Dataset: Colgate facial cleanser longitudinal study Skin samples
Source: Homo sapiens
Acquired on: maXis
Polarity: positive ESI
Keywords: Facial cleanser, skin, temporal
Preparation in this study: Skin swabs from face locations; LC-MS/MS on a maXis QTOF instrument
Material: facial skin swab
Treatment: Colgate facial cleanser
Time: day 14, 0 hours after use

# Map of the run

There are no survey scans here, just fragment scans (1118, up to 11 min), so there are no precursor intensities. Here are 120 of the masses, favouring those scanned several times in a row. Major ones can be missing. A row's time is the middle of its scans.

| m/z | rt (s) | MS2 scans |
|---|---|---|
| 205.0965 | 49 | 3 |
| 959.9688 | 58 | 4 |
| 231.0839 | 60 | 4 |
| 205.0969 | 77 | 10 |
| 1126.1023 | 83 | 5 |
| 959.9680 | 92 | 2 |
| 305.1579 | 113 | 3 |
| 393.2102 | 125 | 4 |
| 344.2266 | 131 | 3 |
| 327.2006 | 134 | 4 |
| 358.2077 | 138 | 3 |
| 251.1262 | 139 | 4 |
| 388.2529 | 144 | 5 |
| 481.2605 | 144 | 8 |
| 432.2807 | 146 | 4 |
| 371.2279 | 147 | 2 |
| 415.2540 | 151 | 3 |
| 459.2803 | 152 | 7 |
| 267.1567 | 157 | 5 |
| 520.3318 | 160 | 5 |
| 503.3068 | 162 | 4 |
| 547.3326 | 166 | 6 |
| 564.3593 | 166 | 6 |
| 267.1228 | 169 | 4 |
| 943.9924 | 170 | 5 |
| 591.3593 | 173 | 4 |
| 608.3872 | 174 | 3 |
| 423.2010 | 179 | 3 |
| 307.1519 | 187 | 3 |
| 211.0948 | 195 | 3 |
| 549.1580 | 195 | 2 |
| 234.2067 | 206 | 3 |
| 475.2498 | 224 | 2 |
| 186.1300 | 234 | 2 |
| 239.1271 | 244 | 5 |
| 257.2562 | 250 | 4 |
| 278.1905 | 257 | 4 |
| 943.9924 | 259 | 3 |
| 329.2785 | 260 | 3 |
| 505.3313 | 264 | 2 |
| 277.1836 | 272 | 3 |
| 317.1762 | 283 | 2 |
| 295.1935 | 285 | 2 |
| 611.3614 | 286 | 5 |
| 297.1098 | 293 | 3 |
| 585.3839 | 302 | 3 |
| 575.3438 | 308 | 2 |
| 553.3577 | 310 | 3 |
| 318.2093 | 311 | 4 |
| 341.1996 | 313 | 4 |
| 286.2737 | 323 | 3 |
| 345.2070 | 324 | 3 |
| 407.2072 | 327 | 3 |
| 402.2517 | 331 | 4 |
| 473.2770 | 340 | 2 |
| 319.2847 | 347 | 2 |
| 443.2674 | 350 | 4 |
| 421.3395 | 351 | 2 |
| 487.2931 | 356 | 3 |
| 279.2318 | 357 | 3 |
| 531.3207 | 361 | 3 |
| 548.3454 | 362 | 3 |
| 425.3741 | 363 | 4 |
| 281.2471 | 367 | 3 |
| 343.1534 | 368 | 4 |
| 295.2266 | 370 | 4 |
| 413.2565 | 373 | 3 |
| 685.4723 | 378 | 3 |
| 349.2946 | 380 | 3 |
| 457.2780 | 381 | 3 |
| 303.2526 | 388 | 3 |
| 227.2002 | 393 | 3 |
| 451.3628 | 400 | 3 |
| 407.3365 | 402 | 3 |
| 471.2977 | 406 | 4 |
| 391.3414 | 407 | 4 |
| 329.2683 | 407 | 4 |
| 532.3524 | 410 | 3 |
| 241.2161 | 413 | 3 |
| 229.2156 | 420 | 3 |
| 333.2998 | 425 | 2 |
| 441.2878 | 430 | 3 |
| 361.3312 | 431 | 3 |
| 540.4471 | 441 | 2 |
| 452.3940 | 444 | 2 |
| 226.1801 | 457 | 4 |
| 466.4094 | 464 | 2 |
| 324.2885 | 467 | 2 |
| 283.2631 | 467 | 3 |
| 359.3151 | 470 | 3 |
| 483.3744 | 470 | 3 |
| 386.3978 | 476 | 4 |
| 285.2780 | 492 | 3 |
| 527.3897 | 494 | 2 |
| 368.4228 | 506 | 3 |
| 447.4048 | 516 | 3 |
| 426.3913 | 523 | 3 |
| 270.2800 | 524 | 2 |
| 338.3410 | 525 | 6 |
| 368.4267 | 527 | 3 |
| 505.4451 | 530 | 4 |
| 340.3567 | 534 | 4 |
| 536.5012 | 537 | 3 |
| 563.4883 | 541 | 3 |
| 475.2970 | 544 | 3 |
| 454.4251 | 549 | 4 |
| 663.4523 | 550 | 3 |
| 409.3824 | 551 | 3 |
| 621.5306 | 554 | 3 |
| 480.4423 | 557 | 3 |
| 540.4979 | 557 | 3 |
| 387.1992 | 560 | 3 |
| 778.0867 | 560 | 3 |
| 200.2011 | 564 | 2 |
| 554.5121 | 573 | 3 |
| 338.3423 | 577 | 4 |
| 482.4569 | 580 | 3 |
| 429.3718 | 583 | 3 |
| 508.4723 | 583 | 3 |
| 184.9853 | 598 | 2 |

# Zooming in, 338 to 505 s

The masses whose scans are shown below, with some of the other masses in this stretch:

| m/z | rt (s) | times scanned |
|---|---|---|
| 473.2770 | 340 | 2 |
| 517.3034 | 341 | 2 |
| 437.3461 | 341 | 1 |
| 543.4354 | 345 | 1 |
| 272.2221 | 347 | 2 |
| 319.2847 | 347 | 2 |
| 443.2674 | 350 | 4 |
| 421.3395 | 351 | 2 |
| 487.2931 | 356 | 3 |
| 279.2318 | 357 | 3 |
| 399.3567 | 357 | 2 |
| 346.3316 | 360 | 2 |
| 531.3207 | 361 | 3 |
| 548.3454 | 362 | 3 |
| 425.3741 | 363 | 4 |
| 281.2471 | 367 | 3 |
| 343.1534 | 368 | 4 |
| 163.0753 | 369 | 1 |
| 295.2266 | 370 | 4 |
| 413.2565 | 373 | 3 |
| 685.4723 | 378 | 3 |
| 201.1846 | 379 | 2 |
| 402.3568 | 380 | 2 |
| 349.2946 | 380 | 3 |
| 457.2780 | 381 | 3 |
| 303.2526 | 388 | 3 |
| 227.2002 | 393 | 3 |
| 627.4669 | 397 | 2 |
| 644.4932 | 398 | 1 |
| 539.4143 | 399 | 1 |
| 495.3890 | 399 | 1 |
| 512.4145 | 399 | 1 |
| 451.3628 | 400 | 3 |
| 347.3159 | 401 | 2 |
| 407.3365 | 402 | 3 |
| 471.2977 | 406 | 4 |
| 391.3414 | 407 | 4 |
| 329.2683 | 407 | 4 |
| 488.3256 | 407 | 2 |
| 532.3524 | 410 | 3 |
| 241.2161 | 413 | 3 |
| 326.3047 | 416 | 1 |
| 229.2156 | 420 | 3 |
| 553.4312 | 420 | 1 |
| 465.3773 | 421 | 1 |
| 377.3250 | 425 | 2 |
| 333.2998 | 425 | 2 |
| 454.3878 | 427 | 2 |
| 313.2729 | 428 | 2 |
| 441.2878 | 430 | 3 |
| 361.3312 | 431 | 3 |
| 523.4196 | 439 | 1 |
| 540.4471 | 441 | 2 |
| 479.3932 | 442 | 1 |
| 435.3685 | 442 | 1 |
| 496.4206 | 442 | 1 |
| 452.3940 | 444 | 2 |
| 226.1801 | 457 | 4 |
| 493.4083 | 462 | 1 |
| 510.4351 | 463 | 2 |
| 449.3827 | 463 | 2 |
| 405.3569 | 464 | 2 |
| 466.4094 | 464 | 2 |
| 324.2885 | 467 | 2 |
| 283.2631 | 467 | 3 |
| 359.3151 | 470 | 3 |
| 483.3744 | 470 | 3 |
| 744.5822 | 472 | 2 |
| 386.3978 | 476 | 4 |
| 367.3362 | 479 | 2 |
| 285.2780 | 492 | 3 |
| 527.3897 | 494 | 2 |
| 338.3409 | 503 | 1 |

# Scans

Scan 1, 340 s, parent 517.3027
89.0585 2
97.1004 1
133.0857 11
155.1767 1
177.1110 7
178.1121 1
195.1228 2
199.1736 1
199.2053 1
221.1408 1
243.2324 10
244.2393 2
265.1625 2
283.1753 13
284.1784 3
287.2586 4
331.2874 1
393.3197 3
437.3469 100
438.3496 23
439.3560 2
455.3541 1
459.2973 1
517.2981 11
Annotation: Likely formula C23H48O10S ([M+H]+, ion C23H49O10S+). Estimated probability 0.90. Likely class: Organic sulfuric acids and derivatives.
Chance of each structure for C23H48O10S [M+H]+:
CCCCCCCCCCCOCCOCCOCCOCCOCCOCCOS(=O)(=O)O (in silico) (18%)
not listed (82%)
Peak formulas, by exact mass:
m/z 133.0857 C6H13O3+
m/z 177.1110 C8H17O4+
m/z 243.2324 C15H31O2+
m/z 283.1753 C12H27O7+
m/z 437.3469 C23H49O7+ loss of SO3
m/z 517.2981 C23H49O10S+ precursor

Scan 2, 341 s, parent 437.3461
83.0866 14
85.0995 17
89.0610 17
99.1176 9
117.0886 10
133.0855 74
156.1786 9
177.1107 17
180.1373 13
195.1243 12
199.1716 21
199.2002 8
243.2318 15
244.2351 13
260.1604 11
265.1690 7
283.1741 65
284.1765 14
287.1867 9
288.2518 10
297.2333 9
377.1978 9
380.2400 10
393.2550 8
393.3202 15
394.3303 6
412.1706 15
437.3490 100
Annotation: Likely formula C23H48O7 ([M+H]+, ion C23H49O7+).

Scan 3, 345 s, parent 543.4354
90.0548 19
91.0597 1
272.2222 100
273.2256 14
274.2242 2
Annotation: Composition C30H59N2O6+; not identified further. Estimated probability 0.99. Likely class: Carboxylic acids and derivatives.
Peak formulas, by exact mass:
m/z 90.0548 C3H8NO2+
m/z 272.2222 C15H30NO3+

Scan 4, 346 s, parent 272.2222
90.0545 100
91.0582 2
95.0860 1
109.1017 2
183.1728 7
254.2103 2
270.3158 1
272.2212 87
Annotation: Composition C15H30NO3+; not identified further. Estimated probability 1.00. Likely class: Carboxylic acids and derivatives.
Peak formulas, by exact mass:
m/z 90.0545 C3H8NO2+
m/z 183.1728 C12H23O+ loss of C3H7NO2
m/z 272.2212 C15H30NO3+ precursor

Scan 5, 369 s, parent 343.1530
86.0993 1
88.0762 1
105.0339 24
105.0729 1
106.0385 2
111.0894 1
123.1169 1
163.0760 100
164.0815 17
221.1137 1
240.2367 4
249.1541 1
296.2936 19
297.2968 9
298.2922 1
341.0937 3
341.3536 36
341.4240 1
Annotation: [M+H]+ of C20H22O5: Di(propylene glycol) dibenzoate, CC(COCC(C)OC(=O)c1ccccc1)OC(=O)c1ccccc1, or an isomer much like it. Estimated probability 0.92. Likely class: Benzene and substituted derivatives.
Chance of each structure for C20H22O5 [M+H]+:
Di(propylene glycol) dibenzoate, CC(COCC(C)OC(=O)c1ccccc1)OC(=O)c1ccccc1 (44%)
2-(2-benzoyloxypropoxy)propyl benzoate, CC(COC(=O)c1ccccc1)OCC(C)OC(=O)c1ccccc1 (17%)
2-(1-benzoyloxypropan-2-yloxy)propyl benzoate, CC(COC(=O)c1ccccc1)OC(C)COC(=O)c1ccccc1 (10%)
3-(3-benzoyloxypropoxy)propyl benzoate, O=C(OCCCOCCCOC(=O)c1ccccc1)c1ccccc1 (7%)
not listed (22%)
Peak formulas, by exact mass:
m/z 105.0339 C7H5O+
m/z 163.0760 C10H11O2+

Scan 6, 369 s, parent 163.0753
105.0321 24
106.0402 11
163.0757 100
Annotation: Composition C10H11O2+; not identified further. Possibly formed in the source. Estimated probability 1.00.
Peak formulas, by exact mass:
m/z 105.0321 C7H5O+ loss of C3H6O
m/z 163.0757 C10H11O2+ precursor

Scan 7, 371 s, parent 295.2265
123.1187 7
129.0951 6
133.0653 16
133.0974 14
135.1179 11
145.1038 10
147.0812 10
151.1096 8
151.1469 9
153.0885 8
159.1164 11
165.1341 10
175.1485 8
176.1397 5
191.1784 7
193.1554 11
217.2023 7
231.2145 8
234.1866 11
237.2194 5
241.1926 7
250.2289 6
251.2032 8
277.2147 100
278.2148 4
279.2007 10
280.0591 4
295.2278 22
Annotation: Composition C18H31O3+; not identified further. Estimated probability 1.00.
Peak formulas, by exact mass:
m/z 133.0653 C9H9O+
m/z 135.1179 C10H15+
m/z 147.0812 C10H11O+
m/z 151.1469 C11H19+
m/z 159.1164 C12H15+
m/z 175.1485 C13H19+
m/z 191.1784 C14H23+
m/z 237.2194 C16H29O+ loss of C2H2O2
m/z 277.2147 C18H29O2+ loss of H2O
m/z 295.2278 C18H31O3+ precursor

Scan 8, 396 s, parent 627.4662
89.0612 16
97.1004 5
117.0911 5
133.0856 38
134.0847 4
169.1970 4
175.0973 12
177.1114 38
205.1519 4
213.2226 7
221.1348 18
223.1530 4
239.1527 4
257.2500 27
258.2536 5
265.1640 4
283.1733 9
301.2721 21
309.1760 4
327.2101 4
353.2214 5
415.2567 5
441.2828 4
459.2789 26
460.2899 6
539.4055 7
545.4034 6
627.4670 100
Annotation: Likely formula C32H66O11 ([M+H]+, ion C32H67O11+). Estimated probability 0.94. Likely class: Organooxygen compounds.
Chance of each structure for C32H66O11 [M+H]+:
CCCCCCCCCCCCOCCOCCOCCOCCOCCOCCOCCOCCOCCOCCO (46%)
not listed (54%)
Peak formulas, by exact mass:
m/z 97.1004 C7H13+
m/z 117.0911 C6H13O2+
m/z 133.0856 C6H13O3+
m/z 175.0973 C8H15O4+
m/z 177.1114 C8H17O4+
m/z 213.2226 C14H29O+
m/z 223.1530 C10H23O5+
m/z 265.1640 C12H25O6+
m/z 283.1733 C12H27O7+
m/z 301.2721 C18H37O3+
m/z 459.2789 C20H43O11+
m/z 545.4034 C30H57O8+
m/z 627.4670 C32H67O11+ precursor

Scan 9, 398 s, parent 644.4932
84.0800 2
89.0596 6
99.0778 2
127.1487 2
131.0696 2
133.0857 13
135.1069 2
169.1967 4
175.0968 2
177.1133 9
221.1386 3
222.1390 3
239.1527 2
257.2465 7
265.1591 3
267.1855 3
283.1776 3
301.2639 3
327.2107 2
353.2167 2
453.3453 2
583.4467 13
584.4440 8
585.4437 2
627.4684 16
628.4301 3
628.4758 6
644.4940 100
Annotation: Appears at about the same time as scan 8, and together they fit one molecule, C32H66O11, as [M+H]+ there and [M+NH4]+ here. [M+NH4]+ of C32H66O11; a weak lead is CCCCCCCCCCCCOCCOCCOCCOCCOCCOCCOCCOCCOCCOCCO or something close to it. Estimated probability 0.68. Likely class: Organooxygen compounds.
Peak formulas, by exact mass:
m/z 89.0596 C4H9O2+
m/z 127.1487 C9H19+
m/z 131.0696 C6H11O3+
m/z 133.0857 C6H13O3+
m/z 175.0968 C8H15O4+
m/z 177.1133 C8H17O4+
m/z 221.1386 C10H21O5+
m/z 257.2465 C16H33O2+
m/z 265.1591 C19H21O+
m/z 353.2167 C16H33O8+
m/z 453.3453 C23H49O8+
m/z 627.4684 C32H67O11+ loss of NH3
m/z 644.4940 C32H70NO11+ precursor

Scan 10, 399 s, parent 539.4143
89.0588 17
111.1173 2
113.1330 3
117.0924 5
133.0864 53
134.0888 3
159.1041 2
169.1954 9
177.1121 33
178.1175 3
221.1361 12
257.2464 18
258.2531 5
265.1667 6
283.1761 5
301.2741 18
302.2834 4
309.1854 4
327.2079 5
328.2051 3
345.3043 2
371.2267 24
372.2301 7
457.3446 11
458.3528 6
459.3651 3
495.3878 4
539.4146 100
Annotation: Likely formula C28H58O9 ([M+H]+, ion C28H59O9+). Estimated probability 0.96. Likely class: Organooxygen compounds.
Chance of each structure for C28H58O9 [M+H]+:
Octaethylene glycol monododecyl ether, CCCCCCCCCCCCOCCOCCOCCOCCOCCOCCOCCOCCO (50%)
not listed (50%)
Peak formulas, by exact mass:
m/z 89.0588 C4H9O2+
m/z 111.1173 C8H15+
m/z 113.1330 C8H17+
m/z 133.0864 C6H13O3+
m/z 169.1954 C12H25+
m/z 177.1121 C8H17O4+
m/z 257.2464 C16H33O2+
m/z 283.1761 C12H27O7+
m/z 301.2741 C18H37O3+
m/z 371.2267 C16H35O9+
m/z 459.3651 C26H51O6+
m/z 495.3878 C26H55O8+ loss of C2H4O
m/z 539.4146 C28H59O9+ precursor

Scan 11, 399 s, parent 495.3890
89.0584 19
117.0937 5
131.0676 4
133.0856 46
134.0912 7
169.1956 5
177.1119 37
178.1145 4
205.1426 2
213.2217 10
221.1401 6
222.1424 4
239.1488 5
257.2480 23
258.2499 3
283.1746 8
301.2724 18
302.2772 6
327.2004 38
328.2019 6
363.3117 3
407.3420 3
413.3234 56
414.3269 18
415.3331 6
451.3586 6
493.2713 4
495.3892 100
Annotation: Likely formula C26H54O8 ([M+H]+, ion C26H55O8+). Estimated probability 0.95. Likely class: Organooxygen compounds.
Peak formulas, by exact mass:
m/z 89.0584 C4H9O2+
m/z 133.0856 C6H13O3+
m/z 169.1956 C12H25+
m/z 177.1119 C8H17O4+
m/z 205.1426 C10H21O4+
m/z 213.2217 C14H29O+
m/z 239.1488 C10H23O6+
m/z 257.2480 C16H33O2+
m/z 283.1746 C12H27O7+
m/z 301.2724 C18H37O3+
m/z 327.2004 C14H31O8+
m/z 363.3117 C20H43O5+
m/z 413.3234 C24H45O5+
m/z 451.3586 C24H51O7+ loss of C2H4O
m/z 495.3892 C26H55O8+ precursor

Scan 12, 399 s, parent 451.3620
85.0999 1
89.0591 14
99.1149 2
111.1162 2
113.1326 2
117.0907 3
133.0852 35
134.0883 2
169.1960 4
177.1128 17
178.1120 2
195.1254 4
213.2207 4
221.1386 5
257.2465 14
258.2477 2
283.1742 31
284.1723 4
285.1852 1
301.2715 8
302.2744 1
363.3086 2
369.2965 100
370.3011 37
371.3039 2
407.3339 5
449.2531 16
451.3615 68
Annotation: Likely formula C24H50O7 ([M+H]+, ion C24H51O7+). Estimated probability 0.99. Likely class: Organooxygen compounds.
Peak formulas, by exact mass:
m/z 169.1960 C12H25+
m/z 213.2207 C14H29O+
m/z 257.2465 C16H33O2+
m/z 283.1742 C12H27O7+
m/z 301.2715 C18H37O3+
m/z 369.2965 C22H41O4+
m/z 407.3339 C22H47O6+ loss of C2H4O
m/z 451.3615 C24H51O7+ precursor

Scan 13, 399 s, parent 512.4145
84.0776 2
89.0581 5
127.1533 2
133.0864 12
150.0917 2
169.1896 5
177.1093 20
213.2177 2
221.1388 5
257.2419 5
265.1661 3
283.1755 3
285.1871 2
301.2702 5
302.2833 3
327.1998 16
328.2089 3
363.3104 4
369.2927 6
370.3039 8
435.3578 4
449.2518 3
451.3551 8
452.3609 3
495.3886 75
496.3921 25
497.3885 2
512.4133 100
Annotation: Appears at about the same time as scan 11, and the two masses fit one molecule, C26H54O8, as [M+H]+ there and [M+NH4]+ here. [M+NH4]+ of C26H54O8; a weak lead is Dodecylheptaglycol, CCCCCCCCCCCCOCCOCCOCCOCCOCCOCCOCCO or something close to it. Estimated probability 0.66. Likely class: Organooxygen compounds.
Peak formulas, by exact mass:
m/z 133.0864 C6H13O3+
m/z 221.1388 C10H21O5+
m/z 283.1755 C12H27O7+
m/z 327.1998 C14H31O8+
m/z 363.3104 C20H43O5+
m/z 495.3886 C26H55O8+ loss of NH3
m/z 512.4133 C26H58NO8+ precursor

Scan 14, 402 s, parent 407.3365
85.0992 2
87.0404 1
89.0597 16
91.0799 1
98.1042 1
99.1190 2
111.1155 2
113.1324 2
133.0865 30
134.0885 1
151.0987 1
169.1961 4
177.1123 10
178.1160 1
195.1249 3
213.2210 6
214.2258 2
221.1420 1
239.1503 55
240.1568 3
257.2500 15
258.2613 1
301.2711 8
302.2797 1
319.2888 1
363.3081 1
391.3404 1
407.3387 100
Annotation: Level 3: C22H46O6 | [M+H]+ | Laureth-5 or isomer | C(CCCCCCCCCC)COCCOCCOCCOCCOCCO Branching and double-bond position are not determined by this spectrum. (Organic oxygen compounds / Organooxygen compounds).
Peak formulas, by exact mass:
m/z 111.1155 C8H15+
m/z 113.1324 C8H17+
m/z 169.1961 C12H25+
m/z 239.1503 C10H23O6+
m/z 407.3387 C22H47O6+ precursor

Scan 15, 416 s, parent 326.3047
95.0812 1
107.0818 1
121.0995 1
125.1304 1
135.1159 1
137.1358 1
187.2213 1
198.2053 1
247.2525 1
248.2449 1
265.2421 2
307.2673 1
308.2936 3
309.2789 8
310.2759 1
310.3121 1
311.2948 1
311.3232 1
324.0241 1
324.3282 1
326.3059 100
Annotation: Composition C20H40NO2+; not identified further. Estimated probability 1.00.
Peak formulas, by exact mass:
m/z 135.1159 C10H15+
m/z 308.2936 C20H38NO+ loss of H2O
m/z 309.2789 C20H37O2+ loss of NH3
m/z 310.2759 C19H36NO2+ loss of CH4
m/z 326.3059 C20H40NO2+ precursor

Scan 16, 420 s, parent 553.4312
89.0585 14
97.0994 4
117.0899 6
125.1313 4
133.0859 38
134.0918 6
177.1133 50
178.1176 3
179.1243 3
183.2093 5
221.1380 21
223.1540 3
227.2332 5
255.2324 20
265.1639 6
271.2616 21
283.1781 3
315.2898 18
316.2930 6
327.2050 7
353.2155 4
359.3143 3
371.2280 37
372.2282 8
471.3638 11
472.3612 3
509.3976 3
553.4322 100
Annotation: Likely formula C29H60O9 ([M+H]+, ion C29H61O9+). Estimated probability 0.93. Likely class: Organooxygen compounds.
Chance of each structure for C29H60O9 [M+H]+:
CCCCCCCCCCCCCOCCOCCOCCOCCOCCOCCOCCOCCO (36%)
CC(C)CCCCCCCCCCOCCOCCOCCOCCOCCOCCOCCOCCO (5%)
not listed (59%)
Peak formulas, by exact mass:
m/z 89.0585 C4H9O2+
m/z 117.0899 C6H13O2+
m/z 125.1313 C9H17+
m/z 133.0859 C6H13O3+
m/z 177.1133 C8H17O4+
m/z 183.2093 C13H27+
m/z 221.1380 C10H21O5+
m/z 223.1540 C10H23O5+
m/z 255.2324 C16H31O2+
m/z 265.1639 C12H25O6+
m/z 271.2616 C17H35O2+
m/z 315.2898 C19H39O3+
m/z 353.2155 C16H33O8+
m/z 359.3143 C21H43O4+
m/z 371.2280 C16H35O9+
m/z 471.3638 C27H51O6+
m/z 553.4322 C29H61O9+ precursor

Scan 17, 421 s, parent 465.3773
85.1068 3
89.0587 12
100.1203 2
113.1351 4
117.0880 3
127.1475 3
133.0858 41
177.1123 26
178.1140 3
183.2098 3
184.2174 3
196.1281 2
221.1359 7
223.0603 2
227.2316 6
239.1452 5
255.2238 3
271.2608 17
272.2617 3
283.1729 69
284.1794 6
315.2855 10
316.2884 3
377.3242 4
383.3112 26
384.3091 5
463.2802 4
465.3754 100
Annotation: Likely formula C25H52O7 ([M+H]+, ion C25H53O7+). Estimated probability 0.95.
Chance of each structure for C25H52O7 [M+H]+:
CCCCCCCCCCCCCOCCOCCOCCOCCOCCOCCO (34%)
CC(C)CCCCCCCCCCOCCOCCOCCOCCOCCOCCO (13%)
not listed (53%)
Peak formulas, by exact mass:
m/z 127.1475 C9H19+
m/z 271.2608 C17H35O2+
m/z 283.1729 C12H27O7+
m/z 377.3242 C21H45O5+ loss of C4H8O2
m/z 465.3754 C25H53O7+ precursor

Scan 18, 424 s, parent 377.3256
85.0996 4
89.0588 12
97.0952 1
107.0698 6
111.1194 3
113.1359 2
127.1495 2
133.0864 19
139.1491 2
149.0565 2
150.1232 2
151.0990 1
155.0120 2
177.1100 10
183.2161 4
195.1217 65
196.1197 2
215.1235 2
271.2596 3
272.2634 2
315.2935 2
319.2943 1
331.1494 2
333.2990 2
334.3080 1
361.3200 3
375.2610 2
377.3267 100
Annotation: Likely formula C21H44O5 ([M+H]+, ion C21H45O5+). Estimated probability 0.94. Likely class: Organooxygen compounds.
Chance of each structure for C21H44O5 [M+H]+:
2-[2-[2-(2-tridecoxyethoxy)ethoxy]ethoxy]ethanol, CCCCCCCCCCCCCOCCOCCOCCOCCO (43%)
2-[2-[2-[2-(11-methyldodecoxy)ethoxy]ethoxy]ethoxy]ethanol, CC(C)CCCCCCCCCCOCCOCCOCCOCCO (5%)
not listed (52%)
Peak formulas, by exact mass:
m/z 107.0698 C4H11O3+
m/z 195.1217 C8H19O5+
m/z 377.3267 C21H45O5+ precursor

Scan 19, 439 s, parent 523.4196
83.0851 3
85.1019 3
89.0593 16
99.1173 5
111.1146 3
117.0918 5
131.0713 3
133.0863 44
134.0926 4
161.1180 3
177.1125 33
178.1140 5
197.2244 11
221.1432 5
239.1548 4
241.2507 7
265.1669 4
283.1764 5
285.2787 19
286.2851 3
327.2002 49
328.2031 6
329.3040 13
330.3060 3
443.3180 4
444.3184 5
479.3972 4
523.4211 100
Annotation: Likely formula C28H58O8 ([M+H]+, ion C28H59O8+). Estimated probability 0.94. Likely class: Organooxygen compounds.
Chance of each structure for C28H58O8 [M+H]+:
CCCCCCCCCCCCCCOCCOCCOCCOCCOCCOCCOCCO (45%)
not listed (55%)
Peak formulas, by exact mass:
m/z 83.0851 C6H11+
m/z 85.1019 C6H13+
m/z 99.1173 C7H15+
m/z 117.0918 C6H13O2+
m/z 131.0713 C6H11O3+
m/z 161.1180 C8H17O3+
m/z 197.2244 C14H29+
m/z 241.2507 C16H33O+
m/z 283.1764 C12H27O7+
m/z 285.2787 C18H37O2+
m/z 327.2002 C14H31O8+
m/z 329.3040 C20H41O3+
m/z 479.3972 C26H55O7+ loss of C2H4O
m/z 523.4211 C28H59O8+ precursor

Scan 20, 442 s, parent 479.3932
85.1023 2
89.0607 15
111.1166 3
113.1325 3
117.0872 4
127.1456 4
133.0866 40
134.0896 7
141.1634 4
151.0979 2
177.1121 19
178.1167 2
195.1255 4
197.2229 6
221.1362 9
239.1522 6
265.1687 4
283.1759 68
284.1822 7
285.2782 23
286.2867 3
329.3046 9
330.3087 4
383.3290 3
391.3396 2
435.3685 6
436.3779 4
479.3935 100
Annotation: Likely formula C26H54O7 ([M+H]+, ion C26H55O7+). Estimated probability 0.97. Likely class: Organooxygen compounds.
Chance of each structure for C26H54O7 [M+H]+:
3,6,9,12,15,18-Hexaoxadotriacontan-1-ol, CCCCCCCCCCCCCCOCCOCCOCCOCCOCCOCCO (47%)
not listed (53%)
Peak formulas, by exact mass:
m/z 113.1325 C8H17+
m/z 141.1634 C10H21+
m/z 283.1759 C12H27O7+
m/z 285.2782 C18H37O2+
m/z 329.3046 C20H41O3+
m/z 435.3685 C24H51O6+ loss of C2H4O
m/z 479.3935 C26H55O7+ precursor

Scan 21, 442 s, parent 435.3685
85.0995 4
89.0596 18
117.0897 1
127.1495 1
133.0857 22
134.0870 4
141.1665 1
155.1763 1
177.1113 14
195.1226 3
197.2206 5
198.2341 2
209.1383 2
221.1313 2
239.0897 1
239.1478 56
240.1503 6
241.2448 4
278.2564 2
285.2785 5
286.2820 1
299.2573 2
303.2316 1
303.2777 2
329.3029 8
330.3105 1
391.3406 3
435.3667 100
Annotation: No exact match. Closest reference: Laureth-5, CCCCCCCCCCCCOCCOCCOCCOCCOCCO ([M+H]+ 407.3367), shifted by +28.0313 (+C2H4). Formula C24H50O6, [M+H]+. The formula is firmer than the structure.
Peak formulas, by exact mass:
m/z 117.0897 C6H13O2+
m/z 195.1226 C8H19O5+
m/z 239.1478 C10H23O6+
m/z 435.3667 C24H51O6+ precursor

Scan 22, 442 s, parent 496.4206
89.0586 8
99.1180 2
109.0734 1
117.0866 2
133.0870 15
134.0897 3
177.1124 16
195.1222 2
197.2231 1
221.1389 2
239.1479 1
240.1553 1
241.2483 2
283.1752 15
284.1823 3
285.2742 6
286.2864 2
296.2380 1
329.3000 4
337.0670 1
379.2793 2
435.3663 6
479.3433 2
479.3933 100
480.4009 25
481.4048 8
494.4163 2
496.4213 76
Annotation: Elutes with scan 20, and together they fit one molecule, C26H54O7, as [M+H]+ there and [M+NH4]+ here. [M+NH4]+ of C26H54O7; a weak lead is 3,6,9,12,15,18-Hexaoxadotriacontan-1-ol, CCCCCCCCCCCCCCOCCOCCOCCOCCOCCOCCO or something close to it. Estimated probability 0.66. Likely class: Organooxygen compounds.
Peak formulas, by exact mass:
m/z 283.1752 C12H27O7+
m/z 435.3663 C24H51O6+ loss of C2H7NO
m/z 479.3933 C26H55O7+ loss of NH3
m/z 496.4213 C26H58NO7+ precursor

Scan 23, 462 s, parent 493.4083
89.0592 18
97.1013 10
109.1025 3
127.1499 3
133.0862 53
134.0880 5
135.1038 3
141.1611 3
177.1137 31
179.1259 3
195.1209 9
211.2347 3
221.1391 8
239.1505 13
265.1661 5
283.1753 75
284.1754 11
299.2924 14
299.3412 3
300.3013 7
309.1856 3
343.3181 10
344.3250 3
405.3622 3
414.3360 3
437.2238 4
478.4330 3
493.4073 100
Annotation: Likely formula C27H56O7 ([M+H]+, ion C27H57O7+). Estimated probability 0.97. Likely class: Organooxygen compounds.
Chance of each structure for C27H56O7 [M+H]+:
CCCCCCCCCCCCCCCOCCOCCOCCOCCOCCOCCO (45%)
CC(C)CCCC(C)CCCC(C)CCOCCOCCOCCOCCOCCOCCO (4%)
not listed (51%)
Peak formulas, by exact mass:
m/z 97.1013 C7H13+
m/z 195.1209 C8H19O5+
m/z 239.1505 C10H23O6+
m/z 265.1661 C12H25O6+
m/z 283.1753 C12H27O7+
m/z 299.2924 C19H39O2+
m/z 343.3181 C21H43O3+
m/z 493.4073 C27H57O7+ precursor

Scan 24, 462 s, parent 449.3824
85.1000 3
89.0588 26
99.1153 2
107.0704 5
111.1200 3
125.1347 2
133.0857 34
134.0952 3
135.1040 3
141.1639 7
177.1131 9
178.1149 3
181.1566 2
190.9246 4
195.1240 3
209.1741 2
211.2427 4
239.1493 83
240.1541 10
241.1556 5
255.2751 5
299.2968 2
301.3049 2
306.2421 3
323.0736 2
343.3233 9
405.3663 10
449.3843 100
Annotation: Composition C25H53O6+; not identified further. Estimated probability 0.99. Likely class: Organooxygen compounds.
Peak formulas, by exact mass:
m/z 107.0704 C4H11O3+
m/z 141.1639 C10H21+
m/z 195.1240 C8H19O5+
m/z 211.2427 C15H31+
m/z 239.1493 C10H23O6+
m/z 449.3843 C25H53O6+ precursor

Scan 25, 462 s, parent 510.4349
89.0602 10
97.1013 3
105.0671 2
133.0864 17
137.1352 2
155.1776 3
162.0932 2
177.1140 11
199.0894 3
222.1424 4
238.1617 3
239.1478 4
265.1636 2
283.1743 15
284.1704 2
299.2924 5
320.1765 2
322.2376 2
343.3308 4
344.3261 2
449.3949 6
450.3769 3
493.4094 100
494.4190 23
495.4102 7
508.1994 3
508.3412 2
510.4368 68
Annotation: Appears at about the same time as scan 23, and the two masses fit one molecule, C27H56O7, as [M+H]+ there and [M+NH4]+ here. [M+NH4]+ of C27H56O7; a weak lead is CCCCCCCCCCCCCCCOCCOCCOCCOCCOCCOCCO or something close to it. Estimated probability 0.60. Likely class: Organooxygen compounds.
Peak formulas, by exact mass:
m/z 283.1743 C12H27O7+
m/z 493.4094 C27H57O7+ loss of NH3
m/z 510.4368 C27H60NO7+ precursor

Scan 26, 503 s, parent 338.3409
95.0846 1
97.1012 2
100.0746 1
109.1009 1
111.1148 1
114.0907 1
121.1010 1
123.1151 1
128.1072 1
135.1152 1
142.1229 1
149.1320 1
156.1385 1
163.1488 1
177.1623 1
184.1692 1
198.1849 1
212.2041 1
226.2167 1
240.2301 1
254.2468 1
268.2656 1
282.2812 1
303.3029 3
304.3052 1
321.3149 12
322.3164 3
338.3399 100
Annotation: Likely formula C22H43NO ([M+H]+, ion C22H44NO+). Estimated probability 0.97. Likely class: Fatty Acyls.
Peak formulas, by exact mass:
m/z 95.0846 C7H11+
m/z 97.1012 C7H13+
m/z 100.0746 C5H10NO+
m/z 109.1009 C8H13+
m/z 114.0907 C6H12NO+
m/z 121.1010 C9H13+
m/z 128.1072 C7H14NO+
m/z 142.1229 C8H16NO+
m/z 149.1320 C11H17+
m/z 156.1385 C9H18NO+
m/z 163.1488 C12H19+
m/z 177.1623 C13H21+
m/z 184.1692 C11H22NO+
m/z 198.1849 C12H24NO+
m/z 226.2167 C14H28NO+
m/z 240.2301 C15H30NO+ loss of C7H14
m/z 254.2468 C16H32NO+ loss of C6H12
m/z 303.3029 C22H39+ loss of H2O + NH3
m/z 321.3149 C22H41O+ loss of NH3
m/z 338.3399 C22H44NO+ precursor

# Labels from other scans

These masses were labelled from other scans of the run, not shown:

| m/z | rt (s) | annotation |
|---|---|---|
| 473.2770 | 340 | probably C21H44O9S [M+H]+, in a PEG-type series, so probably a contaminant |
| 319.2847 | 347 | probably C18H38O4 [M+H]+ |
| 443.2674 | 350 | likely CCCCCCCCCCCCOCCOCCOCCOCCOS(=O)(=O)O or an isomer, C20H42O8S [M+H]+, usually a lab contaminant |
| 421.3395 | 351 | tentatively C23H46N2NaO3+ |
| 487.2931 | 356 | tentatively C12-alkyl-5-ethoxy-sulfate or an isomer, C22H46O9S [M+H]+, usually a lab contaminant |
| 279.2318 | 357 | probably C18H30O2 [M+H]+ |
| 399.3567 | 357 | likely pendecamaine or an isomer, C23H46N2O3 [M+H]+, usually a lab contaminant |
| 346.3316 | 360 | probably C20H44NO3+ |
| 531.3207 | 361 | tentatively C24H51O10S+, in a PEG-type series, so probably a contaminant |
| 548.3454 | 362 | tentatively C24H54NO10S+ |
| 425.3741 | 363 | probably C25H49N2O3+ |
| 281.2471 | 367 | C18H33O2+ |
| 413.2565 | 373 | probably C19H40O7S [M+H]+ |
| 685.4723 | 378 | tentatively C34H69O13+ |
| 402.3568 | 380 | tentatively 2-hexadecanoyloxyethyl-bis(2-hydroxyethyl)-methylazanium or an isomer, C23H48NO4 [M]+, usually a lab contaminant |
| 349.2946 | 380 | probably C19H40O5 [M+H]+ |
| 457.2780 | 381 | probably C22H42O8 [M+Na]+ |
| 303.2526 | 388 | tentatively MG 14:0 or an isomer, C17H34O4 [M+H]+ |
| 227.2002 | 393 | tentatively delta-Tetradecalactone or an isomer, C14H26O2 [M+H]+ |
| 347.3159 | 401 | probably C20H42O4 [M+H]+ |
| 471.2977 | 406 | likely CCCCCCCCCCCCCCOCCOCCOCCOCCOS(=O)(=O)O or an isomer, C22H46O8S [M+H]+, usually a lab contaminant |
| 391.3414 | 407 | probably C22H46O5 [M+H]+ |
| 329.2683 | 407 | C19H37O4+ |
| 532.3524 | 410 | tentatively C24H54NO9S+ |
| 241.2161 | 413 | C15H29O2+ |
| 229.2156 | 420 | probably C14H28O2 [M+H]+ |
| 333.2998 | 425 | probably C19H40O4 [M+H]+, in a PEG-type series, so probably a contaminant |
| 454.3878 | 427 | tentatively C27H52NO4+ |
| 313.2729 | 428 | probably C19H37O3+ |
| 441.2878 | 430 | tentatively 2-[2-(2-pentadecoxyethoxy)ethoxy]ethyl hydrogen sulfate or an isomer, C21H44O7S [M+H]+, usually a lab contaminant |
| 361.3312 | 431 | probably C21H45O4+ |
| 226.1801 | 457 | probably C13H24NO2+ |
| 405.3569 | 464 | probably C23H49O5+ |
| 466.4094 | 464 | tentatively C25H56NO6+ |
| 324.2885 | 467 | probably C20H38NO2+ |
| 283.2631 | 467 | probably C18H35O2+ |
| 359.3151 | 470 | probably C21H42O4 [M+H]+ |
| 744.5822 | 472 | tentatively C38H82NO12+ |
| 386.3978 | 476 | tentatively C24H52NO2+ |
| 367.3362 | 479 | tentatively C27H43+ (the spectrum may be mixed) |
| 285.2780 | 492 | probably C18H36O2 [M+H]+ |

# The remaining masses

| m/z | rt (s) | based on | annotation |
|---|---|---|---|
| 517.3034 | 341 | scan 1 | probably C23H48O10S [M+H]+, in a PEG-type series, so probably a contaminant |
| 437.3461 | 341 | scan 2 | probably C23H48O7 [M+H]+ |
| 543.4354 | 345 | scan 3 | C30H59N2O6+ |
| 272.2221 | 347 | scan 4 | C15H30NO3+ |
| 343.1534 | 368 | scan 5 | Di(propylene glycol) dibenzoate or an isomer, C20H22O5 [M+H]+, usually a lab contaminant |
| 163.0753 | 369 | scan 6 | C10H11O2+ |
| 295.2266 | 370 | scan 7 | C18H31O3+ |
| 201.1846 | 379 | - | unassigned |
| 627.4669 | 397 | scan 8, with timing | probably [M+H]+ of the molecule that gives 644.4932 (tentatively CCCCCCCCCCCCOCCOCCOCCOCCOCCOCCOCCOCCOCCOCCO or an isomer), usually a lab contaminant |
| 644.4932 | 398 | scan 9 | tentatively CCCCCCCCCCCCOCCOCCOCCOCCOCCOCCOCCOCCOCCOCCO or an isomer, C32H66O11 [M+NH4]+, usually a lab contaminant |
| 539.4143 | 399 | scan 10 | probably C28H58O9 [M+H]+, in a PEG-type series, so probably a contaminant |
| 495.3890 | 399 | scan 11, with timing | probably [M+H]+ of the molecule that gives 512.4145 (tentatively Dodecylheptaglycol or an isomer), usually a lab contaminant |
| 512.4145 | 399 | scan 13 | tentatively Dodecylheptaglycol or an isomer, C26H54O8 [M+NH4]+, usually a lab contaminant |
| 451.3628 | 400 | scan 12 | probably C24H50O7 [M+H]+, in a PEG-type series, so probably a contaminant |
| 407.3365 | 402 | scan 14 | tentatively Laureth-5 or an isomer, C22H46O6 [M+H]+, usually a lab contaminant |
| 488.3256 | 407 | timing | probably [M+NH4]+ of the molecule that gives 471.2977 (likely CCCCCCCCCCCCCCOCCOCCOCCOCCOS(=O)(=O)O or an isomer), usually a lab contaminant |
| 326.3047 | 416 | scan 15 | C20H40NO2+ |
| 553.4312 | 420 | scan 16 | probably C29H60O9 [M+H]+, in a PEG-type series, so probably a contaminant |
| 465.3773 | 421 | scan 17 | probably C25H52O7 [M+H]+, in a PEG-type series, so probably a contaminant |
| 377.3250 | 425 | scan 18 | probably C21H44O5 [M+H]+, in a PEG-type series, so probably a contaminant |
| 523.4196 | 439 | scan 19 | probably C28H58O8 [M+H]+, in a PEG-type series, so probably a contaminant |
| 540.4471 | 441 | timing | probably [M+NH4]+ of the molecule that gives 523.4196 (C28H58O8), in a PEG-type series, so probably a contaminant |
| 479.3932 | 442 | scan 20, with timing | probably [M+H]+ of the molecule that gives 496.4206 (tentatively 3,6,9,12,15,18-Hexaoxadotriacontan-1-ol or an isomer), usually a lab contaminant |
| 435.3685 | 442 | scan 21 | probably C24H50O6 [M+H]+, in a PEG-type series, so probably a contaminant |
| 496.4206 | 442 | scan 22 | tentatively 3,6,9,12,15,18-Hexaoxadotriacontan-1-ol or an isomer, C26H54O7 [M+NH4]+, usually a lab contaminant |
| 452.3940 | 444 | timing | probably [M+NH4]+ of the molecule that gives 435.3685 (C24H50O6), in a PEG-type series, so probably a contaminant |
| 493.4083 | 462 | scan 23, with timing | probably [M+H]+ of the molecule that gives 510.4351 (tentatively CCCCCCCCCCCCCCCOCCOCCOCCOCCOCCOCCO or an isomer), usually a lab contaminant |
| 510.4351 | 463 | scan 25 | tentatively CCCCCCCCCCCCCCCOCCOCCOCCOCCOCCOCCO or an isomer, C27H56O7 [M+NH4]+, usually a lab contaminant |
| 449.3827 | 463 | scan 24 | C25H53O6+ |
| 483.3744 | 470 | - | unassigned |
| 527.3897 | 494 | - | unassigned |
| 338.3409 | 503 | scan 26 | probably C22H43NO [M+H]+ |

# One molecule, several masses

- At 398 s, 2 masses probably come from one molecule, tentatively CCCCCCCCCCCCOCCOCCOCCOCCOCCOCCOCCOCCOCCOCCO or an isomer (C32H66O11), usually a lab contaminant: 644.4932 [M+NH4]+ and 627.4669 [M+H]+.
- At 399 s, 2 masses probably come from one molecule, tentatively Dodecylheptaglycol or an isomer (C26H54O8), usually a lab contaminant: 512.4145 [M+NH4]+ and 495.3890 [M+H]+.
- At 406 s, 2 masses probably come from one molecule, likely CCCCCCCCCCCCCCOCCOCCOCCOCCOS(=O)(=O)O or an isomer (C22H46O8S), usually a lab contaminant: 471.2977 [M+H]+ and 488.3256 [M+NH4]+.
- At 439 s, 2 masses probably come from one molecule, C28H58O8, in a PEG-type series, so probably a contaminant: 523.4196 [M+H]+ and 540.4471 [M+NH4]+.
- At 442 s, 2 masses probably come from one molecule, C24H50O6, in a PEG-type series, so probably a contaminant: 435.3685 [M+H]+ and 452.3940 [M+NH4]+.
- At 442 s, 2 masses probably come from one molecule, tentatively 3,6,9,12,15,18-Hexaoxadotriacontan-1-ol or an isomer (C26H54O7), usually a lab contaminant: 496.4206 [M+NH4]+ and 479.3932 [M+H]+.
- At 463 s, 2 masses probably come from one molecule, tentatively CCCCCCCCCCCCCCCOCCOCCOCCOCCOCCOCCO or an isomer (C27H56O7), usually a lab contaminant: 510.4351 [M+NH4]+ and 493.4083 [M+H]+.